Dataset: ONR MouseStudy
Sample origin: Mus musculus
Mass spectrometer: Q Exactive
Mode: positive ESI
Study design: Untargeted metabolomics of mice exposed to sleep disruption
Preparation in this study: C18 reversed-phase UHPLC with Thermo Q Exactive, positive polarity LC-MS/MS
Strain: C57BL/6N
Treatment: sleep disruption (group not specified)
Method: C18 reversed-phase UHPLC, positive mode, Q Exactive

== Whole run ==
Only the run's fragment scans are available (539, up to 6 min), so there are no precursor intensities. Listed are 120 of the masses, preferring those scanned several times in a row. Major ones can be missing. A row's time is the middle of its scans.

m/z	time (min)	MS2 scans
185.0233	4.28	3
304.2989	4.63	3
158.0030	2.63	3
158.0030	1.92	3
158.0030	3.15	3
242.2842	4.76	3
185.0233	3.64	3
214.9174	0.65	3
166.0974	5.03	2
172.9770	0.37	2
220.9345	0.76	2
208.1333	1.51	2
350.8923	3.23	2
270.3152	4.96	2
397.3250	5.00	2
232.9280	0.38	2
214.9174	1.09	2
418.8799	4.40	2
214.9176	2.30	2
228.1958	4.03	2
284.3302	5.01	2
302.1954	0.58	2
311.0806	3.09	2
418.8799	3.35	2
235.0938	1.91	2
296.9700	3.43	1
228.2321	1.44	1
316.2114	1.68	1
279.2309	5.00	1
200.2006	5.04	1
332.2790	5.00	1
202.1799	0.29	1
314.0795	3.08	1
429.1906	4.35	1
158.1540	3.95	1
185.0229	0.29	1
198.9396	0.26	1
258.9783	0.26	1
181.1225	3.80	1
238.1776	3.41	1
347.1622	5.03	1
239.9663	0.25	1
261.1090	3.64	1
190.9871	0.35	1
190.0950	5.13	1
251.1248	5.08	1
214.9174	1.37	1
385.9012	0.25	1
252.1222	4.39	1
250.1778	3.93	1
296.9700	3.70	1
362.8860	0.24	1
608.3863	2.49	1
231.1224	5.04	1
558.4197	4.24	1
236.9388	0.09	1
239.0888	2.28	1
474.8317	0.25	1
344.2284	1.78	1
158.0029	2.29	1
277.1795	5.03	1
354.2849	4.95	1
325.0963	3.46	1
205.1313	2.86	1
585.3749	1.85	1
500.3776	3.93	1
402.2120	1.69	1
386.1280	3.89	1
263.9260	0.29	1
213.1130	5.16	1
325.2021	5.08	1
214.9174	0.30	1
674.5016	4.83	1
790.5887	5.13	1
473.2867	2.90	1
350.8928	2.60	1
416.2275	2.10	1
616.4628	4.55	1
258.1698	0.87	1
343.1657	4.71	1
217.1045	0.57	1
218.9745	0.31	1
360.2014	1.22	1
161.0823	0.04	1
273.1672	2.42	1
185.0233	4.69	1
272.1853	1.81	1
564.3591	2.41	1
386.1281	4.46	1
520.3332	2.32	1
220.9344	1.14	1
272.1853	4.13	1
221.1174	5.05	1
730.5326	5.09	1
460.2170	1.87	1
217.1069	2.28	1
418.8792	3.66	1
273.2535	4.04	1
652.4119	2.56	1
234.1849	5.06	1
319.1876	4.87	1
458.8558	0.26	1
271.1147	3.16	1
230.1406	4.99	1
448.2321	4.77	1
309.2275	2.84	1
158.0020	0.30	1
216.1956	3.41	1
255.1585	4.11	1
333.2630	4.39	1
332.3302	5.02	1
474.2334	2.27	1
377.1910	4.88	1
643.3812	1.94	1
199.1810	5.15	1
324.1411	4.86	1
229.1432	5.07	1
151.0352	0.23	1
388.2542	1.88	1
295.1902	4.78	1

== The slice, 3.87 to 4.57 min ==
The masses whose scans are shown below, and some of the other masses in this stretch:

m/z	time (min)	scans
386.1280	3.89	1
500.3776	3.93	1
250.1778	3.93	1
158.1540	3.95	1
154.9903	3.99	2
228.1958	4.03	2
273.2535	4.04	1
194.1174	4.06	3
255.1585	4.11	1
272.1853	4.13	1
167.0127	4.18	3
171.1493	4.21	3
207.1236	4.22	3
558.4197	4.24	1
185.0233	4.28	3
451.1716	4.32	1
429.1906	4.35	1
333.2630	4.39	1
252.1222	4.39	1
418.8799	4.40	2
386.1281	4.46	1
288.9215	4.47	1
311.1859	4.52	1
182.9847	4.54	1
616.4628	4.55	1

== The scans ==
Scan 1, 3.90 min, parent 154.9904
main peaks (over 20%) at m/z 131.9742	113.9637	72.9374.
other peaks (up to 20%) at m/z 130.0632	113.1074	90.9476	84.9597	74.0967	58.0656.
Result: Reads as inorganic or metal-containing ion.

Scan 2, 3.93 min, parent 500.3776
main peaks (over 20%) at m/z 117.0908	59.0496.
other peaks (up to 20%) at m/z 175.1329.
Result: Likely PPG (8), CC(O)COC(C)COC(C)COC(C)COC(C)COC(C)COC(C)COC(C)CO (C24H50O9, [M+NH4]+). Class: Organooxygen compounds.
Possible structures for C24H50O9 [M+NH4]+ (probability):
- PPG (8), CC(O)COC(C)COC(C)COC(C)COC(C)COC(C)COC(C)COC(C)CO (0.72)
- CC(O)COC(C)COC(C)COC(C)COCC(C)OCC(C)OCC(C)OCC(C)O (0.06)
- none of these (0.22)
Peaks:
- m/z 175.1329 C9H19O3+
- m/z 117.0908 C6H13O2+
- m/z 59.0496 C3H7O+

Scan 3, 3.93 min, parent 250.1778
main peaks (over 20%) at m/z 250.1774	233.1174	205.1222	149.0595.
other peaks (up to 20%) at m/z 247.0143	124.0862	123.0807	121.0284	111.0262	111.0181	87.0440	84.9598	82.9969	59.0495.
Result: Tentative composition C13H25NNaO2+. Another ion of the same compound would help confirm this. Much of the strong signal is not assigned to this ion.

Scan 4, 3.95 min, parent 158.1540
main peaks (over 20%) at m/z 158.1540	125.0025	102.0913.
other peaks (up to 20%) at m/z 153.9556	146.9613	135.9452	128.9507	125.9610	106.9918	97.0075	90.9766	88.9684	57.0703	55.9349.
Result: Likely formula C9H19NO ([M+H]+, ion C9H20NO+).

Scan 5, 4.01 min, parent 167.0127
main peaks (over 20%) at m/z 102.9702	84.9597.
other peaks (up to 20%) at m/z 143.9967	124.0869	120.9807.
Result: Likely calcium adduct ion: CaC5H7N2O2+.

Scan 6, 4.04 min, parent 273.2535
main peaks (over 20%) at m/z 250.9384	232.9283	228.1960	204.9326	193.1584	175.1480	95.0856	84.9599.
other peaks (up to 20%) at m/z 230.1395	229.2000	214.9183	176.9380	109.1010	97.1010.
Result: Losses from the precursor: C2H7N to 228.1960. Formula: undetermined. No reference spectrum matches.

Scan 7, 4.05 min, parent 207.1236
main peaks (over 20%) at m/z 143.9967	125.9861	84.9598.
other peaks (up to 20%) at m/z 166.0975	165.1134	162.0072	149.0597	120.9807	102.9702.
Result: Tentative composition C10H15N4O+. This spectrum alone may not be enough to confirm it. Much of the strong signal is not assigned to this ion.

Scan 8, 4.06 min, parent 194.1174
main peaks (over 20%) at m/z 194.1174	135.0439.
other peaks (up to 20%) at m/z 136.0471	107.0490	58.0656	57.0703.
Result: [M]+ of C11H16NO2; best candidate, uncertain: (4-carboxyphenyl)methyl-trimethylazanium, C[N+](C)(C)Cc1ccc(C(=O)O)cc1.
Possible structures for C11H16NO2 [M]+ (probability):
- (4-carboxyphenyl)methyl-trimethylazanium, C[N+](C)(C)Cc1ccc(C(=O)O)cc1 (0.56)
- (3-carboxyphenyl)methyl-trimethylazanium, C[N+](C)(C)Cc1cccc(C(=O)O)c1 (0.06)
- none of these (0.38)
Peaks:
- m/z 194.1174 C11H16NO2+ (precursor)
- m/z 135.0439 C8H7O2+
- m/z 107.0490 C7H7O+
- m/z 58.0656 C3H8N+
- m/z 57.0703 C4H9+

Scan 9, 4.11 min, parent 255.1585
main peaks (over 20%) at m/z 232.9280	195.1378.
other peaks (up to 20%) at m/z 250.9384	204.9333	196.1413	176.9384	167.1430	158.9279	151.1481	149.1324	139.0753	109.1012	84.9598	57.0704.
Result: Likely formula C14H22O4 ([M+H]+, ion C14H23O4+).
Peaks:
- m/z 195.1378 C12H19O2+
- m/z 167.1430 C11H19O+
- m/z 151.1481 C11H19+
- m/z 149.1324 C11H17+
- m/z 139.0753 C8H11O2+
- m/z 109.1012 C8H13+
- m/z 57.0704 C4H9+

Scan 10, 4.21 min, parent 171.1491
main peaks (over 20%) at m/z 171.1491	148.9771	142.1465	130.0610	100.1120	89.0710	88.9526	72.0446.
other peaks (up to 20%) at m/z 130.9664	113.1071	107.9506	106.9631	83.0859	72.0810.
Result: Likely formula C9H18N2O ([M+H]+, ion C9H19N2O+).
Possible structures for C9H18N2O [M+H]+ (probability):
- 2-amino-N-cyclohexylpropanamide, CC(N)C(=O)NC1CCCCC1 (0.25)
- 1-Cyclohexyl-3-ethylurea, CCNC(=O)NC1CCCCC1 (0.12)
- none of these (0.63)
Peaks:
- m/z 171.1491 C9H19N2O+ (precursor)
- m/z 113.1071 C6H13N2+
- m/z 100.1120 C6H14N+
- m/z 89.0710 C3H9N2O+
- m/z 83.0859 C6H11+
- m/z 72.0810 C4H10N+
- m/z 72.0446 C3H6NO+

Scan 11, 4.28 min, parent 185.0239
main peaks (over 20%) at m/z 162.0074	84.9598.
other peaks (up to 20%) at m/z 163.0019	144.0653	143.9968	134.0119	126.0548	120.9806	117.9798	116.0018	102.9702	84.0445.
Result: Likely calcium adduct ion: CaC5H9N2O3+.

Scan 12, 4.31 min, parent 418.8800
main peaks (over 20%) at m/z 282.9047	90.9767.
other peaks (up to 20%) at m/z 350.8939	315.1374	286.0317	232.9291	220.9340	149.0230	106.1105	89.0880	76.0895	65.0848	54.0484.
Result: Reads as inorganic or metal-containing ion.

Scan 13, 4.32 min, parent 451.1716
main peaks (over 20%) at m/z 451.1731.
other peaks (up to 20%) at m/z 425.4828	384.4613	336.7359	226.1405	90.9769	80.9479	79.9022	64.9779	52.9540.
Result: Tentative composition C24H28NaO7+. Another ion of the same compound would help confirm this.

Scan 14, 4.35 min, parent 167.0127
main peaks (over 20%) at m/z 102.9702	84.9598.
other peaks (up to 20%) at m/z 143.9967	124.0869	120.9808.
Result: Likely calcium adduct ion: CaC5H7N2O2+.

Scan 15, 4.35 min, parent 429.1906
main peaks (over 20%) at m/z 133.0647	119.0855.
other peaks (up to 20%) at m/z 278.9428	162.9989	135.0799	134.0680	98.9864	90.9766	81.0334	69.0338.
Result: Tentative composition C24H29O7+.
Peaks:
- m/z 135.0799 C9H11O+
- m/z 133.0647 C9H9O+
- m/z 119.0855 C9H11+
- m/z 81.0334 C5H5O+
- m/z 69.0338 C4H5O+

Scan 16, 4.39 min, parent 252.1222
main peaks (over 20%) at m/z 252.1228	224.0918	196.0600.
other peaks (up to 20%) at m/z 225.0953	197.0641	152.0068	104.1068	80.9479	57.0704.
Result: Likely CCOC(=O)c1cc(C(=O)OCC)c(C)nc1C (C13H17NO4, [M+H]+).
Possible structures for C13H17NO4 [M+H]+ (probability):
- CCOC(=O)c1cc(C(=O)OCC)c(C)nc1C (0.74)
- none of these (0.26)
Peaks:
- m/z 252.1228 C13H18NO4+ (precursor)
- m/z 224.0918 C11H14NO4+
- m/z 196.0600 C9H10NO4+
- m/z 104.1068 C5H14NO+
- m/z 57.0704 C4H9+

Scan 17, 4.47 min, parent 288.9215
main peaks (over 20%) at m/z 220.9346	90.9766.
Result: Reads as inorganic or metal-containing ion. This scan alone may not settle the call.

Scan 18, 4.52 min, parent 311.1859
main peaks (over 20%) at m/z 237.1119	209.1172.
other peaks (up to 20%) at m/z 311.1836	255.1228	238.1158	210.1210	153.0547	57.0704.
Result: Likely formula C17H26O5 ([M+H]+, ion C17H27O5+).
Peaks:
- m/z 311.1836 C17H27O5+ (precursor)
- m/z 255.1228 C13H19O5+
- m/z 237.1119 C13H17O4+
- m/z 209.1172 C12H17O3+
- m/z 153.0547 C8H9O3+
- m/z 57.0704 C4H9+

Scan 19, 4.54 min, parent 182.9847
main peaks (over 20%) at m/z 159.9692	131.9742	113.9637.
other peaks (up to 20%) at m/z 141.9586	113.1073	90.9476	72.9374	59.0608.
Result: Reads as inorganic or metal-containing ion.

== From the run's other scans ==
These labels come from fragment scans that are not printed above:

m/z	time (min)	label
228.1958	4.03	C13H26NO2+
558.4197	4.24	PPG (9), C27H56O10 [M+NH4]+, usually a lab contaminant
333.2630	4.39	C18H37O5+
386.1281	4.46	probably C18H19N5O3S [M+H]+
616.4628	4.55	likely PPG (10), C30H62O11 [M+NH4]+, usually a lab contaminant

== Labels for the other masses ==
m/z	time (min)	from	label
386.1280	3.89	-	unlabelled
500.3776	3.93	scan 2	likely PPG (8), C24H50O9 [M+NH4]+, usually a lab contaminant
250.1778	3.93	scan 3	tentatively C13H25NNaO2+ (the spectrum may be mixed)
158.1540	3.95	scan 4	probably C9H19NO [M+H]+
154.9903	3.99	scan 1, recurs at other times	probably an inorganic or metal-containing ion (perhaps background, or a peak's tail)
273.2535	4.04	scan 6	unlabelled
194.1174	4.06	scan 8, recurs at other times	tentatively (4-carboxyphenyl)methyl-trimethylazanium, C11H16NO2 [M]+, usually a lab contaminant (perhaps background, or a peak's tail)
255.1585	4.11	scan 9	probably C14H22O4 [M+H]+
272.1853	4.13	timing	probably [M+NH4]+ of the molecule that gives 255.1585 (C14H22O4)
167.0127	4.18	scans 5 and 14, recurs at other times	probably a calcium adduct ion (perhaps background, or a peak's tail)
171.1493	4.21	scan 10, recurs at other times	probably C9H18N2O [M+H]+ (perhaps background, or a peak's tail)
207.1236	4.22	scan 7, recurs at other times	tentatively C10H15N4O+ (the spectrum may be mixed) (perhaps background, or a peak's tail)
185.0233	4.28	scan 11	probably a calcium adduct ion
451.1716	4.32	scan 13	tentatively C24H28NaO7+
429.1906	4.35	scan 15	tentatively C24H29O7+
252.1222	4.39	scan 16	likely CCOC(=O)c1cc(C(=O)OCC)c(C)nc1C, C13H17NO4 [M+H]+
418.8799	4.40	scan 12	probably an inorganic or metal-containing ion
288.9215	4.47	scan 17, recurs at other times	probably an inorganic or metal-containing ion (perhaps background, or a peak's tail)
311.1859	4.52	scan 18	probably C17H26O5 [M+H]+
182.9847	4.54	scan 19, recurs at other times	probably an inorganic or metal-containing ion (perhaps background, or a peak's tail)

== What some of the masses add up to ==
- At 4.11 min, 2 masses probably come from one molecule, C14H22O4: 255.1585 [M+H]+ and 272.1853 [M+NH4]+.